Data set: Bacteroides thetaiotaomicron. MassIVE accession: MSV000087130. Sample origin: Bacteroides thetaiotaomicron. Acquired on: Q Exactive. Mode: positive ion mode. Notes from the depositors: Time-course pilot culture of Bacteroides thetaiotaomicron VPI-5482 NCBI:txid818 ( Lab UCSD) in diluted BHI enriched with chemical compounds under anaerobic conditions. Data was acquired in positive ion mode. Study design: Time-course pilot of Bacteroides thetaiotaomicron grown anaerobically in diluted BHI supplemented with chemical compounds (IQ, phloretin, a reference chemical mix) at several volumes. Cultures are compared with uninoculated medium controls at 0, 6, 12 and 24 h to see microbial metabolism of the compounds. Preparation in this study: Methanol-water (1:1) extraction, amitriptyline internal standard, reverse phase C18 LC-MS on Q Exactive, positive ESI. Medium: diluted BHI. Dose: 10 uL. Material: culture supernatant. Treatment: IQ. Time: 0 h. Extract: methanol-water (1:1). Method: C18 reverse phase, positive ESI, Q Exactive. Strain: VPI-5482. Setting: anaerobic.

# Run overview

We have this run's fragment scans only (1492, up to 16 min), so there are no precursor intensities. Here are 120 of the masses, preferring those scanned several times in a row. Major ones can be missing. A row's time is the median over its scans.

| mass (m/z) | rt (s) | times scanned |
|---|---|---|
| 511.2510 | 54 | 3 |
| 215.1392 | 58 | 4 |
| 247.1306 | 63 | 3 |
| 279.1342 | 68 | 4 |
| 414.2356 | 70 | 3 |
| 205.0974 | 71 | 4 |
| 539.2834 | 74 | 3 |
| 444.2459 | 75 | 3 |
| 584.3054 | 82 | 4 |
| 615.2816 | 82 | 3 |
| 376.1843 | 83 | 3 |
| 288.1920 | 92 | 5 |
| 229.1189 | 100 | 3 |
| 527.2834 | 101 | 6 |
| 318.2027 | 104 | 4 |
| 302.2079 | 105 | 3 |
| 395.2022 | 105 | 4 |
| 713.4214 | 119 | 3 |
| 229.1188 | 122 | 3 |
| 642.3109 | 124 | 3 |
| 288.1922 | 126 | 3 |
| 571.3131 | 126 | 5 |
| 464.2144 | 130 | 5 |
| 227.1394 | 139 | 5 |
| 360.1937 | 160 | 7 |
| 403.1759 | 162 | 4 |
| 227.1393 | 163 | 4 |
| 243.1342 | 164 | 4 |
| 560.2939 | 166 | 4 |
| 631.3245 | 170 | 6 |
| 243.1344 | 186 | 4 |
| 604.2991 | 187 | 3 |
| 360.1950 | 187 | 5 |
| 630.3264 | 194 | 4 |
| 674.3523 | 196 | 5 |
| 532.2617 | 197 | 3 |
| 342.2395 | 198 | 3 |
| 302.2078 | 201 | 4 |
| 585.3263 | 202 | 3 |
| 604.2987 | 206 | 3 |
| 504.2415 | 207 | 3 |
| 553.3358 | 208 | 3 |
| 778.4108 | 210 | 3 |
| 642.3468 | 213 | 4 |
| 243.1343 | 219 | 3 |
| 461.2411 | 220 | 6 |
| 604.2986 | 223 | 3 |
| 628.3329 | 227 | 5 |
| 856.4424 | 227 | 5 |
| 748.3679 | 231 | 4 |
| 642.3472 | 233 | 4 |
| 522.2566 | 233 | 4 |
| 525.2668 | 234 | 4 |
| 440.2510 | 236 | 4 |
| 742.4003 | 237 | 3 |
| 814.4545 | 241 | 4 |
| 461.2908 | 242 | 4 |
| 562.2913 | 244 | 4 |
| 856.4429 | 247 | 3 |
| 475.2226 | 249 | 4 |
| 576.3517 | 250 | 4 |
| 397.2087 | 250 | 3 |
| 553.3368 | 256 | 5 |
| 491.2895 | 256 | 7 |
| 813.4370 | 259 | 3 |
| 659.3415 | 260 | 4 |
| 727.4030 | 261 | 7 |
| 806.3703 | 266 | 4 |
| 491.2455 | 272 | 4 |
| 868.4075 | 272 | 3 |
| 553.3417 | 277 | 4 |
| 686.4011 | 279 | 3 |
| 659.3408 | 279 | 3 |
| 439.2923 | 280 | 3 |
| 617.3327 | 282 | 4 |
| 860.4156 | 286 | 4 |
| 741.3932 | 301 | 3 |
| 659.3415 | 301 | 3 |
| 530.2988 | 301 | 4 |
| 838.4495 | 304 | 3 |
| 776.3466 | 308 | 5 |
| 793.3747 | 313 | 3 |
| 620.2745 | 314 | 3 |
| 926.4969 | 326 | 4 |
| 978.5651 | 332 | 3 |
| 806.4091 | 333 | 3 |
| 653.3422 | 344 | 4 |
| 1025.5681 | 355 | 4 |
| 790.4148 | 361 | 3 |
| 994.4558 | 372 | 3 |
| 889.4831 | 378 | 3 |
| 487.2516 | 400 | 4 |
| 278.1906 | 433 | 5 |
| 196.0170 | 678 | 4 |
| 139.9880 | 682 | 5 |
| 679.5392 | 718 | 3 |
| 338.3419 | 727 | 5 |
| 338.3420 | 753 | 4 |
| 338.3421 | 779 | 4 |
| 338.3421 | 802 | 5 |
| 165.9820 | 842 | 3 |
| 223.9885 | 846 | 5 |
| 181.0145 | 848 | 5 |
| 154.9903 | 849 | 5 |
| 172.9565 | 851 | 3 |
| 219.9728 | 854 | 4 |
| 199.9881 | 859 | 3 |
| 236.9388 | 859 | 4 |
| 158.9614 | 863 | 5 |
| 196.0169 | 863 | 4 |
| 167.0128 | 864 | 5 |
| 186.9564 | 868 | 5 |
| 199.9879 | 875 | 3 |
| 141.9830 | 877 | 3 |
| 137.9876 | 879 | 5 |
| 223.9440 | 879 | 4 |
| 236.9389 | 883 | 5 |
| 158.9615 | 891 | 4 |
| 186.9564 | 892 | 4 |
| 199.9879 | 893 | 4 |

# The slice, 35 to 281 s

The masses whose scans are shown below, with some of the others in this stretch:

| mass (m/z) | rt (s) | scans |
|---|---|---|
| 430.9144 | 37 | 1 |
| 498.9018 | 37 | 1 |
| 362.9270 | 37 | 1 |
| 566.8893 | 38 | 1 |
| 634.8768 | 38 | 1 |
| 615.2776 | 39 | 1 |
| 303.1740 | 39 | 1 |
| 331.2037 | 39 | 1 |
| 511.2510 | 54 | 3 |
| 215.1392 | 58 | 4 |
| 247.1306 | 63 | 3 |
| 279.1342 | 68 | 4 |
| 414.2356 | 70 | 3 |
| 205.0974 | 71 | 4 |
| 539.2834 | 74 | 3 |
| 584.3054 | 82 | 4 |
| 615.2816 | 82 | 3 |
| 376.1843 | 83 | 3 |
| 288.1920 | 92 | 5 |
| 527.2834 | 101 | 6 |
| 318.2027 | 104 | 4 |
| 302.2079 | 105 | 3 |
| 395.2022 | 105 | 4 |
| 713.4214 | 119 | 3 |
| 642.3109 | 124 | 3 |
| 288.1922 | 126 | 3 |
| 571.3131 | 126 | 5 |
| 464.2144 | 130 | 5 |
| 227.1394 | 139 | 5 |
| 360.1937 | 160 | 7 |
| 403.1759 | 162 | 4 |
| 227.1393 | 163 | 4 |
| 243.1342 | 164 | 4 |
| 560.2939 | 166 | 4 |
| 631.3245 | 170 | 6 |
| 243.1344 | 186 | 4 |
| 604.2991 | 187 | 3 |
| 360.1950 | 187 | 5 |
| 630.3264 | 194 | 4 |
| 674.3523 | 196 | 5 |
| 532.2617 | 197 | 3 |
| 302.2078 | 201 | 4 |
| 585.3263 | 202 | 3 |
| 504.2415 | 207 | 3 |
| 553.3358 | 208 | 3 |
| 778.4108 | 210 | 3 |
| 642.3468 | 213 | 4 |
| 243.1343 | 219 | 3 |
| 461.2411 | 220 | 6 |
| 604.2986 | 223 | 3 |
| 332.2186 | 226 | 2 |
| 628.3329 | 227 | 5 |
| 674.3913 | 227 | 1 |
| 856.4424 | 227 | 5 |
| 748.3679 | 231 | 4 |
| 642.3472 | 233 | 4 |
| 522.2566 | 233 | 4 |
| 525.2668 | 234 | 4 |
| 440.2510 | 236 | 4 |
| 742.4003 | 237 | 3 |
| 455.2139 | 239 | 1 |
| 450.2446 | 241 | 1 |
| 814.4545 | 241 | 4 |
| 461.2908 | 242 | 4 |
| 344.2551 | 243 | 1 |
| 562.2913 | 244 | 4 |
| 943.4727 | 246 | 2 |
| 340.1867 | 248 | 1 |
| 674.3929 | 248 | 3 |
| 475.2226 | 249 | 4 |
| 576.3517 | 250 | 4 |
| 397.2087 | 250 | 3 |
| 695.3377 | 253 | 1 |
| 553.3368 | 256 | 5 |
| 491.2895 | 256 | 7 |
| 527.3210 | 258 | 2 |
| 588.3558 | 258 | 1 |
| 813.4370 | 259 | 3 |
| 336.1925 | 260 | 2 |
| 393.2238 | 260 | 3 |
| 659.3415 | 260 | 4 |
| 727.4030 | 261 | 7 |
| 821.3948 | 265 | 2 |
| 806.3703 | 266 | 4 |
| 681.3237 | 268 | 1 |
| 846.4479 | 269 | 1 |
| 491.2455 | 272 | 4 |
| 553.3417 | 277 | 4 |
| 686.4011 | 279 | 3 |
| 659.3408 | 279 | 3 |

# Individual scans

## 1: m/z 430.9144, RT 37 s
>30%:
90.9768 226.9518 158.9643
Reads as salt cluster ion. (p = 0.84)

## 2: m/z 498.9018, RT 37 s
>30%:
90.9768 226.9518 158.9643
Reads as salt cluster ion. (p = 0.96)

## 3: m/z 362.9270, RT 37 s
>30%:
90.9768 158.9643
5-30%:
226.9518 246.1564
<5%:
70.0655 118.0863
Reads as salt cluster ion. (p = 0.80)

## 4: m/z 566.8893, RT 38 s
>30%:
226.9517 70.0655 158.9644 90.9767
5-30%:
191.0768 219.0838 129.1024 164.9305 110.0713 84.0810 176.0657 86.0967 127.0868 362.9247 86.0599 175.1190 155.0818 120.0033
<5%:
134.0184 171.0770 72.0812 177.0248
Reads as salt cluster ion. This scan alone may not settle the call. (p = 0.78)

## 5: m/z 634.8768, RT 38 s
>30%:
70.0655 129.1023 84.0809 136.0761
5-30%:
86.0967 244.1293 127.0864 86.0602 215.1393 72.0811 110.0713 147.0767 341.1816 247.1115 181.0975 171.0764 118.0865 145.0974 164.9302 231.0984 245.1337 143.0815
Reads as salt cluster ion. This scan alone may not settle the call. (p = 0.78)

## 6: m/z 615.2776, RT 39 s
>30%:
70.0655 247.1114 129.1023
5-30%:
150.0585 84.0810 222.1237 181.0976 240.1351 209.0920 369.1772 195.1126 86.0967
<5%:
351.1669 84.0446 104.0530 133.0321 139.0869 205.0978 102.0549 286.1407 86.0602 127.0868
Fragments with one fitting formula: 129.1023 C6H13N2O+, 86.0967 C5H12N+, 84.0810 C5H10N+, 70.0655 C4H8N+. Often a marker: 84.0810 (lysine or pipecolate immonium), 70.0655 (proline immonium); isomers are possible. No confident formula. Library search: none.

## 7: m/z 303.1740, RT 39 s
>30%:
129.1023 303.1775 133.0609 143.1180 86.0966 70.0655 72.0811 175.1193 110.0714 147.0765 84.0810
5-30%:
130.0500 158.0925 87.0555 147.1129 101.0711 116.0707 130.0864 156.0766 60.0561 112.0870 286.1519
Fragments with one fitting formula: 147.1129 C6H15N2O2+, 147.0765 C5H11N2O3+, 143.1180 C7H15N2O+, 130.0864 C6H12NO2+, 130.0500 C5H8NO3+, 129.1023 C6H13N2O+, 116.0707 C5H10NO2+, 101.0711 C4H9N2O+, 87.0555 C3H7N2O+, 86.0966 C5H12N+, 84.0810 C5H10N+, 72.0811 C4H10N+, 70.0655 C4H8N+. Often a marker: 86.0966 (leucine or isoleucine immonium), 84.0810 (lysine or pipecolate immonium), 70.0655 (proline immonium); isomers are possible. Ranked ion formulas (unconfirmed): C14H27N2O3S+ 0.24. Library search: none.

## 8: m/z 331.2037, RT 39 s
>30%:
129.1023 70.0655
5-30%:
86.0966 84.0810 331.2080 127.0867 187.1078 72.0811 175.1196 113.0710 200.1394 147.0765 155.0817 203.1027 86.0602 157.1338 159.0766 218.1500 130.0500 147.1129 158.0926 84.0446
Fragments with one fitting formula: 159.0766 C6H11N2O3+, 157.1338 C8H17N2O+, 155.0817 C7H11N2O2+, 147.1129 C6H15N2O2+, 147.0765 C5H11N2O3+, 130.0500 C5H8NO3+, 129.1023 C6H13N2O+, 127.0867 C6H11N2O+, 113.0710 C5H9N2O+, 86.0966 C5H12N+, 86.0602 C4H8NO+, 84.0810 C5H10N+, 84.0446 C4H6NO+, 72.0811 C4H10N+, 70.0655 C4H8N+. Often a marker: 86.0966 (leucine or isoleucine immonium), 84.0810 (lysine or pipecolate immonium), 70.0655 (proline immonium); isomers are possible. No confident formula. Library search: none.

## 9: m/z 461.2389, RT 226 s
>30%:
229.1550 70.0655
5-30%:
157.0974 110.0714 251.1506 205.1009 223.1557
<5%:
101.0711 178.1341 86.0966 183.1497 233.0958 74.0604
Fragments with one fitting formula: 157.0974 C7H13N2O2+, 110.0714 C5H8N3+, 70.0655 C4H8N+. Often a marker: 110.0714 (histidine immonium), 70.0655 (proline immonium); isomers are possible. No confident formula. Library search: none.

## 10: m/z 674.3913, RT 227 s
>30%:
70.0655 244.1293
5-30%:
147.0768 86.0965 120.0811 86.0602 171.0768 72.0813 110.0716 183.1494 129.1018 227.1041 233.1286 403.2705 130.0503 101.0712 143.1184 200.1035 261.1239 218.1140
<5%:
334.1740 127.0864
Tentative composition C33H52N7O8+. This scan alone may not settle the call. (p = 0.77).
Fragment ions: m/z 261.1239 C14H17N2O3+ | m/z 244.1293 C10H18N3O4+ | m/z 233.1286 C13H17N2O2+ | m/z 227.1041 C11H11N6+ | m/z 218.1140 C8H16N3O4+ | m/z 200.1035 C8H14N3O3+ | m/z 183.1494 C10H19N2O+ | m/z 171.0768 C7H11N2O3+ | m/z 147.0768 C5H11N2O3+ | m/z 143.1184 C7H15N2O+ | m/z 130.0503 C5H8NO3+ | m/z 129.1018 C6H13N2O+ | m/z 127.0864 C6H11N2O+ | m/z 120.0811 C8H10N+ | m/z 110.0716 C5H8N3+ | m/z 101.0712 C4H9N2O+ | m/z 86.0965 C5H12N+ | m/z 86.0602 C4H8NO+ | m/z 72.0813 C4H10N+ | m/z 70.0655 C4H8N+

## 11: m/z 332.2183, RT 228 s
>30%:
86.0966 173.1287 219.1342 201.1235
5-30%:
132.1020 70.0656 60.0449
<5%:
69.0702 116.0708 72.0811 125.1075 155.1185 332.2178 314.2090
Ion C15H30N3O5+, likely [M+H]+ of C15H29N3O5; structure open. (p = 1.00).
Fragment ions: m/z 332.2178 C15H30N3O5+ (precursor) | m/z 219.1342 C9H19N2O4+ (C6H11NO lost) | m/z 201.1235 C9H17N2O3+ (C6H13NO2 lost) | m/z 173.1287 C8H17N2O2+ (C7H13NO3 lost) | m/z 132.1020 C6H14NO2+ | m/z 86.0966 C5H12N+ | m/z 70.0656 C4H8N+ | m/z 60.0449 C2H6NO+
Ranked candidates for C15H29N3O5 [M+H]+: Ile-Ser-Ile, CCC(C)C(N)C(=O)NC(CO)C(=O)NC(C(=O)O)C(C)CC (0.11) | Leu-Ser-Leu, CC(C)CC(N)C(=O)NC(CO)C(=O)NC(CC(C)C)C(=O)O (0.06) | Ile-Ser-Leu, CCC(C)C(N)C(=O)NC(CO)C(=O)NC(CC(C)C)C(=O)O (0.04) | Leu-Ser-Ile, CCC(C)C(NC(=O)C(CO)NC(=O)C(N)CC(C)C)C(=O)O (0.04) | none of these (0.75)

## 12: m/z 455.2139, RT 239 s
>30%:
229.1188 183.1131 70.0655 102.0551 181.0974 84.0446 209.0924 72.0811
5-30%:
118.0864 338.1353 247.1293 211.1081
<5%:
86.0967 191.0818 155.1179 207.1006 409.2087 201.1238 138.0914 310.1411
Ion C20H31N4O8+, likely [M+H]+ of C20H30N4O8; structure open. (p = 0.87). Likely class: Polypeptides.
Fragment ions: m/z 338.1353 C15H20N3O6+ (C5H11NO2 lost) | m/z 247.1293 C10H19N2O5+ | m/z 229.1188 C10H17N2O4+ | m/z 211.1081 C10H15N2O3+ | m/z 209.0924 C10H13N2O3+ | m/z 183.1131 C9H15N2O2+ | m/z 181.0974 C9H13N2O2+ | m/z 118.0864 C5H12NO2+ | m/z 102.0551 C4H8NO2+ | m/z 86.0967 C5H12N+ | m/z 84.0446 C4H6NO+ | m/z 72.0811 C4H10N+ | m/z 70.0655 C4H8N+
Ranked candidates for C20H32N4O9 [M+H-H2O]+: CC(C)C(NC(=O)C(CCC(=O)O)NC(=O)C1CCCN1C(=O)C(N)CCC(=O)O)C(=O)O (in silico) (0.10) | none of these (0.90)

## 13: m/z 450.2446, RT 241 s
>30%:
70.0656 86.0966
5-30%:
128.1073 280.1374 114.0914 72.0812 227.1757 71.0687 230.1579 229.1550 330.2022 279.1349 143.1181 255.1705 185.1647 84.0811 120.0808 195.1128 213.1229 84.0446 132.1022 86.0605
Fragments with one fitting formula: 143.1181 C7H15N2O+, 132.1022 C6H14NO2+, 128.1073 C7H14NO+, 120.0808 C8H10N+, 114.0914 C6H12NO+, 86.0966 C5H12N+, 86.0605 C4H8NO+, 84.0811 C5H10N+, 84.0446 C4H6NO+, 72.0812 C4H10N+, 70.0656 C4H8N+. Often a marker: 86.0966 (leucine or isoleucine immonium), 70.0656 (proline immonium); isomers are possible. No confident formula. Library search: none.

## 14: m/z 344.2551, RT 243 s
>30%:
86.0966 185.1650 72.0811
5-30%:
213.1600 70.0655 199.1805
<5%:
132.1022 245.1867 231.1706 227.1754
Ion C17H34N3O4+, likely [M+H]+ of C17H33N3O4; structure open. (p = 0.99). Likely class: Polypeptides.
Fragment ions: m/z 245.1867 C12H25N2O3+ (C5H9NO lost) | m/z 231.1706 C11H23N2O3+ (C6H11NO lost) | m/z 213.1600 C11H21N2O2+ (C6H13NO2 lost) | m/z 199.1805 C11H23N2O+ (C6H11NO3 lost) | m/z 185.1650 C10H21N2O+ (C7H13NO3 lost) | m/z 132.1022 C6H14NO2+ | m/z 86.0966 C5H12N+ | m/z 72.0811 C4H10N+ | m/z 70.0655 C4H8N+
Ranked candidates for C17H33N3O4 [M+H]+: Val-Ile-Ile, CCC(C)C(NC(=O)C(NC(=O)C(N)C(C)C)C(C)CC)C(=O)O (0.06) | Val-Ile-Leu, CCC(C)C(NC(=O)C(N)C(C)C)C(=O)NC(CC(C)C)C(=O)O (0.04) | Val-Leu-Ile, CCC(C)C(NC(=O)C(CC(C)C)NC(=O)C(N)C(C)C)C(=O)O (0.03) | none of these (0.87)

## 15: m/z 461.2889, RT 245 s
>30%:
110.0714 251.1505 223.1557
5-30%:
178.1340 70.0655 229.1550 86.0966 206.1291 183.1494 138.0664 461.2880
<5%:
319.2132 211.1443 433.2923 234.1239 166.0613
Fragments with one fitting formula: 138.0664 C6H8N3O+, 110.0714 C5H8N3+, 86.0966 C5H12N+, 70.0655 C4H8N+. Often a marker: 110.0714 (histidine immonium); isomers are possible. No confident formula. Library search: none.

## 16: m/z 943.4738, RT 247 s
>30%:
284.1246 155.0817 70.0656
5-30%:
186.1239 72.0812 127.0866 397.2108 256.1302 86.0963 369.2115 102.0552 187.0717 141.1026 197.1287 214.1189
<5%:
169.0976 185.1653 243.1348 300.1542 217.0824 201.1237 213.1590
Tentative composition C40H67N10O16+. (p = 0.74).
Fragment ions: m/z 397.2108 C19H25N8O2+ | m/z 217.0824 C8H13N2O5+ | m/z 214.1189 C9H16N3O3+ | m/z 201.1237 C9H17N2O3+ | m/z 197.1287 C10H17N2O2+ | m/z 187.0717 C7H11N2O4+ | m/z 186.1239 C8H16N3O2+ | m/z 185.1653 C10H21N2O+ | m/z 169.0976 C8H13N2O2+ | m/z 155.0817 C7H11N2O2+ | m/z 141.1026 C7H13N2O+ | m/z 127.0866 C6H11N2O+ | m/z 102.0552 C4H8NO2+ | m/z 86.0963 C5H12N+ | m/z 72.0812 C4H10N+ | m/z 70.0656 C4H8N+

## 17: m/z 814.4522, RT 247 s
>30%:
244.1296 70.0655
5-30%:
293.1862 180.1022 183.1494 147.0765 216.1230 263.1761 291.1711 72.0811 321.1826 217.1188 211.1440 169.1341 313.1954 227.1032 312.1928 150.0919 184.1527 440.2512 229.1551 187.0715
Fragments with one fitting formula: 169.1341 C9H17N2O+, 150.0919 C9H12NO+, 147.0765 C5H11N2O3+, 72.0811 C4H10N+, 70.0655 C4H8N+. Often a marker: 70.0655 (proline immonium); isomers are possible. No confident formula. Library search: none.

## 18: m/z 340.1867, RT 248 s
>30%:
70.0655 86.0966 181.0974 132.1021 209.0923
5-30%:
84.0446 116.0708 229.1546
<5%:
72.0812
[M+H]+ of C16H25N3O5; a weak lead is CCC(C)C(NC(=O)C1CCC(=O)N1)C(=O)N1CCCC1C(=O)O or something close to it. (p = 0.51).
Fragment ions: m/z 229.1546 C11H21N2O3+ (C5H5NO2 lost) | m/z 209.0923 C10H13N2O3+ (C6H13NO2 lost) | m/z 181.0974 C9H13N2O2+ (C7H13NO3 lost) | m/z 132.1021 C6H14NO2+ | m/z 116.0708 C5H10NO2+ | m/z 86.0966 C5H12N+ | m/z 84.0446 C4H6NO+ | m/z 70.0655 C4H8N+
Ranked candidates for C16H25N3O5 [M+H]+: CCC(C)C(NC(=O)C1CCC(=O)N1)C(=O)N1CCCC1C(=O)O (0.06) | CC(C)CC(NC(=O)C1CCCN1C(=O)C1CCC(=O)N1)C(=O)O (in silico) (0.03) | CCC(C)C(NC(=O)C1CCCN1C(=O)C1CCC(=O)N1)C(=O)O (in silico) (0.03) | none of these (0.88)

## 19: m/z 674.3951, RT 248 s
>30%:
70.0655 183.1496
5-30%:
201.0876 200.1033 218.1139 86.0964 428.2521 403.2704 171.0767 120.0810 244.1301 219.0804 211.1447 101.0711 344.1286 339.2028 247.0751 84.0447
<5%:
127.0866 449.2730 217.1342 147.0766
Fragments with one fitting formula: 171.0767 C7H11N2O3+, 120.0810 C8H10N+, 101.0711 C4H9N2O+, 86.0964 C5H12N+, 84.0447 C4H6NO+, 70.0655 C4H8N+. Often a marker: 86.0964 (leucine or isoleucine immonium), 70.0655 (proline immonium); isomers are possible. No confident formula. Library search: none.

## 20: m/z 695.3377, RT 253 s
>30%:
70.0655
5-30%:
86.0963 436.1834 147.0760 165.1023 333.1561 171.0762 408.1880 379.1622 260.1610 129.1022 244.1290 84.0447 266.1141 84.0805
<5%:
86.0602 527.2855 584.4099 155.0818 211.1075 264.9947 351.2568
Tentative composition C30H47N8O11+. (p = 0.72).
Fragment ions: m/z 264.9947 C6H5N2O10+ | m/z 260.1610 C11H22N3O4+ | m/z 244.1290 C10H18N3O4+ | m/z 211.1075 C10H15N2O3+ | m/z 171.0762 C7H11N2O3+ | m/z 165.1023 C9H13N2O+ | m/z 155.0818 C7H11N2O2+ | m/z 147.0760 C5H11N2O3+ | m/z 129.1022 C6H13N2O+ | m/z 86.0963 C5H12N+ | m/z 86.0602 C4H8NO+ | m/z 84.0805 C5H10N+ | m/z 84.0447 C4H6NO+ | m/z 70.0655 C4H8N+

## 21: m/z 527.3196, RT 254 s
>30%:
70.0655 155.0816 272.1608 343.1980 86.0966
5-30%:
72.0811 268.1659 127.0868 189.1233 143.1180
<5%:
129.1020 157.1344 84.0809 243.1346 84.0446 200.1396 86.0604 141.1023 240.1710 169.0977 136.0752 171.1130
Tentative composition C24H43N6O7+. (p = 0.54).
Fragment ions: m/z 343.1980 C15H27N4O5+ (C9H16N2O2 lost) | m/z 272.1608 C12H22N3O4+ | m/z 268.1659 C13H22N3O3+ | m/z 189.1233 C8H17N2O3+ | m/z 157.1344 C8H17N2O+ | m/z 155.0816 C7H11N2O2+ | m/z 143.1180 C7H15N2O+ | m/z 129.1020 C6H13N2O+ | m/z 127.0868 C6H11N2O+ | m/z 86.0966 C5H12N+ | m/z 84.0809 C5H10N+ | m/z 72.0811 C4H10N+ | m/z 70.0655 C4H8N+

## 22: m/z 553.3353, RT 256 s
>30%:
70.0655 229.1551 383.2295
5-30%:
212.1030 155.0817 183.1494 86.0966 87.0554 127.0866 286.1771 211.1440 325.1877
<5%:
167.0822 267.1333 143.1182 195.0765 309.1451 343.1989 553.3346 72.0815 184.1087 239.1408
Ion C26H45N6O7+, likely [M+H]+ of C26H44N6O7; structure open. (p = 0.89).
Fragment ions: m/z 553.3346 C26H45N6O7+ (precursor) | m/z 383.2295 C18H31N4O5+ (C8H14N2O2 lost) | m/z 325.1877 C15H25N4O4+ | m/z 309.1451 C15H21N2O5+ | m/z 286.1771 C13H24N3O4+ | m/z 267.1333 C13H19N2O4+ | m/z 229.1551 C11H21N2O3+ | m/z 212.1030 C9H14N3O3+ | m/z 211.1440 C11H19N2O2+ | m/z 195.0765 C9H11N2O3+ | m/z 183.1494 C10H19N2O+ | m/z 167.0822 C8H11N2O2+ | m/z 155.0817 C7H11N2O2+ | m/z 143.1182 C7H15N2O+ | m/z 127.0866 C6H11N2O+ | m/z 87.0554 C3H7N2O+ | m/z 86.0966 C5H12N+ | m/z 70.0655 C4H8N+

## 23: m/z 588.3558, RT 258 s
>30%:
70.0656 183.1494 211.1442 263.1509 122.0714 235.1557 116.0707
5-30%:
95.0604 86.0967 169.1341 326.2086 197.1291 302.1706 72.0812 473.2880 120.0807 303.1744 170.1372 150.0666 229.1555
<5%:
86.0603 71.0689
Fragments with one fitting formula: 169.1341 C9H17N2O+, 122.0714 C6H8N3+, 120.0807 C8H10N+, 116.0707 C5H10NO2+, 95.0604 C5H7N2+, 86.0967 C5H12N+, 72.0812 C4H10N+, 70.0656 C4H8N+. Often a marker: 86.0967 (leucine or isoleucine immonium), 70.0656 (proline immonium); isomers are possible. No confident formula. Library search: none.

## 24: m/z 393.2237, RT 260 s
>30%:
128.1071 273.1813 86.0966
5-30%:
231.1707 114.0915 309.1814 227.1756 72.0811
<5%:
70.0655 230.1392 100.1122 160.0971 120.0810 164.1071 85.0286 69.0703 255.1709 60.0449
Ion C17H33N2O8+, likely [M+H]+ of C17H32N2O8; structure open. (p = 0.88).
Fragment ions: m/z 309.1814 C16H25N2O4+ | m/z 273.1813 C13H25N2O4+ (C4H8O4 lost) | m/z 231.1707 C11H23N2O3+ (C6H10O5 lost) | m/z 230.1392 C11H20NO4+ (C6H13NO4 lost) | m/z 227.1756 C12H23N2O2+ (C5H10O6 lost) | m/z 128.1071 C7H14NO+ | m/z 114.0915 C6H12NO+ | m/z 100.1122 C6H14N+ | m/z 86.0966 C5H12N+ | m/z 72.0811 C4H10N+ | m/z 70.0655 C4H8N+

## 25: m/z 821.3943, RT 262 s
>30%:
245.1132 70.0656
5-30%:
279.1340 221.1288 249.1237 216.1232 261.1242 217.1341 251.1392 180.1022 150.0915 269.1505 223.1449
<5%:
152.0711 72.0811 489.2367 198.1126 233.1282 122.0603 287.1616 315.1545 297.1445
Tentative composition C38H57N6O14+. (p = 0.72).
Fragment ions: m/z 279.1340 C14H19N2O4+ | m/z 261.1242 C14H17N2O3+ | m/z 251.1392 C13H19N2O3+ | m/z 249.1237 C13H17N2O3+ | m/z 245.1132 C10H17N2O5+ | m/z 233.1282 C13H17N2O2+ | m/z 223.1449 C12H19N2O2+ | m/z 221.1288 C12H17N2O2+ | m/z 217.1341 C13H17N2O+ | m/z 216.1232 C10H18NO4+ | m/z 198.1126 C10H16NO3+ | m/z 180.1022 C10H14NO2+ | m/z 152.0711 C8H10NO2+ | m/z 150.0915 C9H12NO+ | m/z 72.0811 C4H10N+ | m/z 70.0656 C4H8N+

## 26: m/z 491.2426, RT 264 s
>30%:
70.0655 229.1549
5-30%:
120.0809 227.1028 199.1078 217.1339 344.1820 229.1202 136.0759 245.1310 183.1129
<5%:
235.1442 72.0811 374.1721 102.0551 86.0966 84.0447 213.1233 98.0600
Fragments with one fitting formula: 136.0759 C8H10NO+, 120.0809 C8H10N+, 70.0655 C4H8N+. Often a marker: 120.0809 (phenylalanine immonium), 70.0655 (proline immonium); isomers are possible. No confident formula. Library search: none.

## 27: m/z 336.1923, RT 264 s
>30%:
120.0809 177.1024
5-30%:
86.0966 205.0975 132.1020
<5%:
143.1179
Ion C17H26N3O4+, likely [M+H]+ of C17H25N3O4; structure open. (p = 1.00).
Fragment ions: m/z 205.0975 C11H13N2O2+ (C6H13NO2 lost) | m/z 177.1024 C10H13N2O+ (C7H13NO3 lost) | m/z 132.1020 C6H14NO2+ | m/z 120.0809 C8H10N+ | m/z 86.0966 C5H12N+
Ranked candidates for C17H25N3O4 [M+H]+: Gly-Phe-Leu, CC(C)CC(NC(=O)C(Cc1ccccc1)NC(=O)CN)C(=O)O (0.20) | Gly-Phe-Ile, CCC(C)C(NC(=O)C(Cc1ccccc1)NC(=O)CN)C(=O)O (0.06) | Phe-Gly-Leu, CC(C)CC(NC(=O)CNC(=O)C(N)Cc1ccccc1)C(=O)O (0.03) | none of these (0.71)

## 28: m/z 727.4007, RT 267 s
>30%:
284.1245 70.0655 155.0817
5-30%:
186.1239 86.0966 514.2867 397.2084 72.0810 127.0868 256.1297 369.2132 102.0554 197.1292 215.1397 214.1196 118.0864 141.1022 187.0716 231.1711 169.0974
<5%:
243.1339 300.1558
Tentative composition C32H55N8O11+. (p = 0.64).
Fragment ions: m/z 514.2867 C23H40N5O8+ | m/z 300.1558 C13H22N3O5+ | m/z 284.1245 C12H18N3O5+ | m/z 256.1297 C11H18N3O4+ | m/z 243.1339 C11H19N2O4+ | m/z 231.1711 C11H23N2O3+ | m/z 215.1397 C10H19N2O3+ | m/z 214.1196 C9H16N3O3+ | m/z 197.1292 C10H17N2O2+ | m/z 187.0716 C7H11N2O4+ | m/z 186.1239 C8H16N3O2+ | m/z 169.0974 C8H13N2O2+ | m/z 155.0817 C7H11N2O2+ | m/z 141.1022 C7H13N2O+ | m/z 127.0868 C6H11N2O+ | m/z 118.0864 C5H12NO2+ | m/z 102.0554 C4H8NO2+ | m/z 86.0966 C5H12N+ | m/z 72.0810 C4H10N+ | m/z 70.0655 C4H8N+

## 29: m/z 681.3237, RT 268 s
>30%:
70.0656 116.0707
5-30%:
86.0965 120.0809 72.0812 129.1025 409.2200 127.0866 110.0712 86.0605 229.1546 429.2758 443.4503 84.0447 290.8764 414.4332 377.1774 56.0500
[M+Na]+ of C32H46N6O9; a weak lead is CC(NC(=O)C(N)C(C)C)C(=O)N1CCCC1C(=O)NC(Cc1ccccc1)C(=O)N1CCCC1C(=O)NC(CCC(=O)O)C(=O)O or something close to it. (p = 0.69). Likely class: Carboxylic acids and derivatives. This ion alone may not settle the call.
Fragment ions: m/z 229.1546 C11H21N2O3+ | m/z 129.1025 C6H13N2O+ | m/z 127.0866 C6H11N2O+ | m/z 120.0809 C8H10N+ | m/z 116.0707 C5H10NO2+ | m/z 110.0712 C5H8N3+ | m/z 86.0965 C5H12N+ | m/z 86.0605 C4H8NO+ | m/z 84.0447 C4H6NO+ | m/z 72.0812 C4H10N+ | m/z 70.0656 C4H8N+ | m/z 56.0500 C3H6N+

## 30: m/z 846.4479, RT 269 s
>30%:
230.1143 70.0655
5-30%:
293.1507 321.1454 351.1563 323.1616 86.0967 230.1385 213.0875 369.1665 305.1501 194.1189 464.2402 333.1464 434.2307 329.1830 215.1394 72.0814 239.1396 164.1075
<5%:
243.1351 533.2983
Fragments with one fitting formula: 164.1075 C10H14NO+, 86.0967 C5H12N+, 72.0814 C4H10N+, 70.0655 C4H8N+. Often a marker: 86.0967 (leucine or isoleucine immonium), 70.0655 (proline immonium); isomers are possible. No confident formula. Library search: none.

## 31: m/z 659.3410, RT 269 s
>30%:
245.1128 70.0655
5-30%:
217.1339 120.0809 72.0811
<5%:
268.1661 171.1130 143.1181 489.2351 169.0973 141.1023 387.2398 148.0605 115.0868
[M+H]+ of C32H46N6O9; probably CC(NC(=O)C(N)C(C)C)C(=O)N1CCCC1C(=O)NC(Cc1ccccc1)C(=O)N1CCCC1C(=O)NC(CCC(=O)O)C(=O)O or a near isomer. (p = 0.74). Likely class: Carboxylic acids and derivatives.
Fragment ions: m/z 268.1661 C13H22N3O3+ | m/z 245.1128 C10H17N2O5+ | m/z 217.1339 C13H17N2O+ | m/z 171.1130 C8H15N2O2+ | m/z 120.0809 C8H10N+ | m/z 72.0811 C4H10N+ | m/z 70.0655 C4H8N+

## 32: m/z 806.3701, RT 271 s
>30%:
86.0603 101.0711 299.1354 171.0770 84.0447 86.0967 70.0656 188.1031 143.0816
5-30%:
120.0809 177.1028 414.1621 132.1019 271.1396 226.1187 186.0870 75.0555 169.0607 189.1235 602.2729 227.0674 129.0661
Fragments with one fitting formula: 171.0770 C7H11N2O3+, 169.0607 C7H9N2O3+, 143.0816 C6H11N2O2+, 132.1019 C6H14NO2+, 129.0661 C5H9N2O2+, 120.0809 C8H10N+, 101.0711 C4H9N2O+, 86.0967 C5H12N+, 86.0603 C4H8NO+, 84.0447 C4H6NO+, 75.0555 C2H7N2O+, 70.0656 C4H8N+. Often a marker: 120.0809 (phenylalanine immonium), 86.0967 (leucine or isoleucine immonium), 84.0447 (glutamate or glutamine fragment); isomers are possible. No confident formula. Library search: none.

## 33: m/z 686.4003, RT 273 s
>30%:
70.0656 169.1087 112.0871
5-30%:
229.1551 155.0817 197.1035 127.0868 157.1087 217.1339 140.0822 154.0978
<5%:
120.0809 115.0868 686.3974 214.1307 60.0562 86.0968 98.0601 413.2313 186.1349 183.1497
[M+H]+ of C33H51N9O7; a weak lead is CCC(C)C(NC(=O)C1CCCN1C(=O)C(Cc1ccccc1)NC(=O)C1CCCN1C(=O)CNC(=O)C(N)CCCNC(=N)N)C(=O)O or something close to it. (p = 0.60).
Fragment ions: m/z 686.3974 C33H52N9O7+ (precursor) | m/z 229.1551 C11H21N2O3+ | m/z 217.1339 C13H17N2O+ | m/z 197.1035 C8H13N4O2+ | m/z 169.1087 C7H13N4O+ | m/z 157.1087 C6H13N4O+ | m/z 155.0817 C7H11N2O2+ | m/z 154.0978 C7H12N3O+ | m/z 140.0822 C6H10N3O+ | m/z 127.0868 C6H11N2O+ | m/z 120.0809 C8H10N+ | m/z 115.0868 C5H11N2O+ | m/z 112.0871 C5H10N3+ | m/z 70.0656 C4H8N+

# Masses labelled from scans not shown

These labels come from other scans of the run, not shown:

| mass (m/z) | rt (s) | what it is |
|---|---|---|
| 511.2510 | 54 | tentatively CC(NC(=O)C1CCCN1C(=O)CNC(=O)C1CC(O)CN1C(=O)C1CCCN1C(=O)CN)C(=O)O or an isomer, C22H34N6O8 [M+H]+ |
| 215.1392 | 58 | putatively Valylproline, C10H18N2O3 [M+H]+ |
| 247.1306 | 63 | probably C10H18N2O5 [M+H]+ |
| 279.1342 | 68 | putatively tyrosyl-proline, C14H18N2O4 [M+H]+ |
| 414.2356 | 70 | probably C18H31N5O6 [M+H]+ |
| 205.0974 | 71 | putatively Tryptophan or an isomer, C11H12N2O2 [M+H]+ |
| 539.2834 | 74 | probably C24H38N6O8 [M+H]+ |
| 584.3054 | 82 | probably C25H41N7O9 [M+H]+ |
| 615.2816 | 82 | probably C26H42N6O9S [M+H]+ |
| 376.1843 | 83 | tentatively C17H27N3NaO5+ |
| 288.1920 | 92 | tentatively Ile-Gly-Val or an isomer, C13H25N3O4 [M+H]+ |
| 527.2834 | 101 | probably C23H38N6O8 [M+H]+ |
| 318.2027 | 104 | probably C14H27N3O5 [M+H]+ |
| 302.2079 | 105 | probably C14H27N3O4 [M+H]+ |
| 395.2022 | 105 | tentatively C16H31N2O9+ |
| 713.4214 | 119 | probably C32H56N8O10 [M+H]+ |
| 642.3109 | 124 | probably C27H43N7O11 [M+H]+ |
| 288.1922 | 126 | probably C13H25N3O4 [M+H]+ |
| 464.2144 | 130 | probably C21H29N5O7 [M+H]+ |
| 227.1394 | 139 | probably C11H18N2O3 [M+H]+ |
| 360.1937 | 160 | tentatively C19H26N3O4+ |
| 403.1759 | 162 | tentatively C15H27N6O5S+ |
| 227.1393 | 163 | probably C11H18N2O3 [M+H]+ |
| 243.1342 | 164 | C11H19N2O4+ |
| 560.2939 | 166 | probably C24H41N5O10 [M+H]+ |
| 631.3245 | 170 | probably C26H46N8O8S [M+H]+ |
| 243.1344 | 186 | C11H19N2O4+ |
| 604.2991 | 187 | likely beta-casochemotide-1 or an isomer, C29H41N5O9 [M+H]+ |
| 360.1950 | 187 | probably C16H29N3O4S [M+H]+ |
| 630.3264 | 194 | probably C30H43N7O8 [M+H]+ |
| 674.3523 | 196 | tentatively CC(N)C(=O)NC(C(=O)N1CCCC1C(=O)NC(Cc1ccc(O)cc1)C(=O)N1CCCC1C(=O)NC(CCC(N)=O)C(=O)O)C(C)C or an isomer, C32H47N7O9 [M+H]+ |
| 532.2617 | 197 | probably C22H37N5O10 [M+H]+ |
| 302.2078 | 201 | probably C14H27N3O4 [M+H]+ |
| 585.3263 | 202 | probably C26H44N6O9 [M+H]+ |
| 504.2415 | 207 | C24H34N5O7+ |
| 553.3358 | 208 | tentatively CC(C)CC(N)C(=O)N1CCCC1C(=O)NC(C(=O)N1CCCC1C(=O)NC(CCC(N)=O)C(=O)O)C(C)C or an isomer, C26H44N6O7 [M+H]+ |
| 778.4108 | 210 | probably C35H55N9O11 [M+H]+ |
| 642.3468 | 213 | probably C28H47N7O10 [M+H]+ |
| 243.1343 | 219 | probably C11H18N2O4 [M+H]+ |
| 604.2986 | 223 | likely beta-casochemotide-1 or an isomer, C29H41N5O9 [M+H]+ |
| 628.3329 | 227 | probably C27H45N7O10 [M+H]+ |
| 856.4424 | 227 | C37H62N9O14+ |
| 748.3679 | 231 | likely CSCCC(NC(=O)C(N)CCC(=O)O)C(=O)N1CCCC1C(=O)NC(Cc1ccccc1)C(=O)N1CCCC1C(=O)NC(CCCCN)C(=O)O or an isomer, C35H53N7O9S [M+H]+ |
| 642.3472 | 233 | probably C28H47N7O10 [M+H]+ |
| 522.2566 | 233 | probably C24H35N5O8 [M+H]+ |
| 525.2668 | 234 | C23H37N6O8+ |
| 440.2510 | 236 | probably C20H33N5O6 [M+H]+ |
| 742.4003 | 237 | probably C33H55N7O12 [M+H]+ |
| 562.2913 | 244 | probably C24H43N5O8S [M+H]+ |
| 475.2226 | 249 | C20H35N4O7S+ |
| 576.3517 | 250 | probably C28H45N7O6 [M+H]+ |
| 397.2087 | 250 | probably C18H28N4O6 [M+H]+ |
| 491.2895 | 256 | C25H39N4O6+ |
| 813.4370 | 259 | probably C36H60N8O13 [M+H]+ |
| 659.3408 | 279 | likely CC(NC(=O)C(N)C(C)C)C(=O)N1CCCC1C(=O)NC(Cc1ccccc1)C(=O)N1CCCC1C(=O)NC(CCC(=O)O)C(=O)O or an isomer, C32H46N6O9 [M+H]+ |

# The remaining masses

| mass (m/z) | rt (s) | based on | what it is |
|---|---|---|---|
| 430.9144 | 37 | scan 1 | probably a salt cluster ion |
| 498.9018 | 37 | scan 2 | probably a salt cluster ion |
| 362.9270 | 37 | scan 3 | probably a salt cluster ion |
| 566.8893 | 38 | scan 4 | probably a salt cluster ion |
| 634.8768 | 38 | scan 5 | probably a salt cluster ion |
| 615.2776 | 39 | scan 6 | unassigned |
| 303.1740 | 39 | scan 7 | unassigned |
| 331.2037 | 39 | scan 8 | unassigned |
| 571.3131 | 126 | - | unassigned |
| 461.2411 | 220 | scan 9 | unassigned |
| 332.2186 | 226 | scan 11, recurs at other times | probably C15H29N3O5 [M+H]+ (perhaps background, or a peak's tail) |
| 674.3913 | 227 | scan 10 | tentatively C33H52N7O8+ |
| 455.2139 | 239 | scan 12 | probably C20H30N4O8 [M+H]+ |
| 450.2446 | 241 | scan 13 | unassigned |
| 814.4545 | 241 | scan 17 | unassigned |
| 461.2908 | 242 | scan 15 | unassigned |
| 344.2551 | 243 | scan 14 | probably C17H33N3O4 [M+H]+ |
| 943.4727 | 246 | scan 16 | tentatively C40H67N10O16+ |
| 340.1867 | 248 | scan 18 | tentatively CCC(C)C(NC(=O)C1CCC(=O)N1)C(=O)N1CCCC1C(=O)O or an isomer, C16H25N3O5 [M+H]+ |
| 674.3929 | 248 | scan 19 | unassigned |
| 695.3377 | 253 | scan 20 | tentatively C30H47N8O11+ |
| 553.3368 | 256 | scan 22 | probably C26H44N6O7 [M+H]+ |
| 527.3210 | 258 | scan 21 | tentatively C24H43N6O7+ |
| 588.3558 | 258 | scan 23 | unassigned |
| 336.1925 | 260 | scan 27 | probably C17H25N3O4 [M+H]+ |
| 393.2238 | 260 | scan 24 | probably C17H32N2O8 [M+H]+ |
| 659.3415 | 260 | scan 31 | likely CC(NC(=O)C(N)C(C)C)C(=O)N1CCCC1C(=O)NC(Cc1ccccc1)C(=O)N1CCCC1C(=O)NC(CCC(=O)O)C(=O)O or an isomer, C32H46N6O9 [M+H]+ |
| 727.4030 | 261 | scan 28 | tentatively C32H55N8O11+ |
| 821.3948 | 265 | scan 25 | tentatively C38H57N6O14+ |
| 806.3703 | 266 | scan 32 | unassigned |
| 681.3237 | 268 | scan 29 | tentatively CC(NC(=O)C(N)C(C)C)C(=O)N1CCCC1C(=O)NC(Cc1ccccc1)C(=O)N1CCCC1C(=O)NC(CCC(=O)O)C(=O)O or an isomer, C32H46N6O9 [M+Na]+ |
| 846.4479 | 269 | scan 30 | unassigned |
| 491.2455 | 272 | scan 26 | unassigned |
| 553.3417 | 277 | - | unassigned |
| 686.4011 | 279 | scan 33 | tentatively CCC(C)C(NC(=O)C1CCCN1C(=O)C(Cc1ccccc1)NC(=O)C1CCCN1C(=O)CNC(=O)C(N)CCCNC(=N)N)C(=O)O or an isomer, C33H51N9O7 [M+H]+ |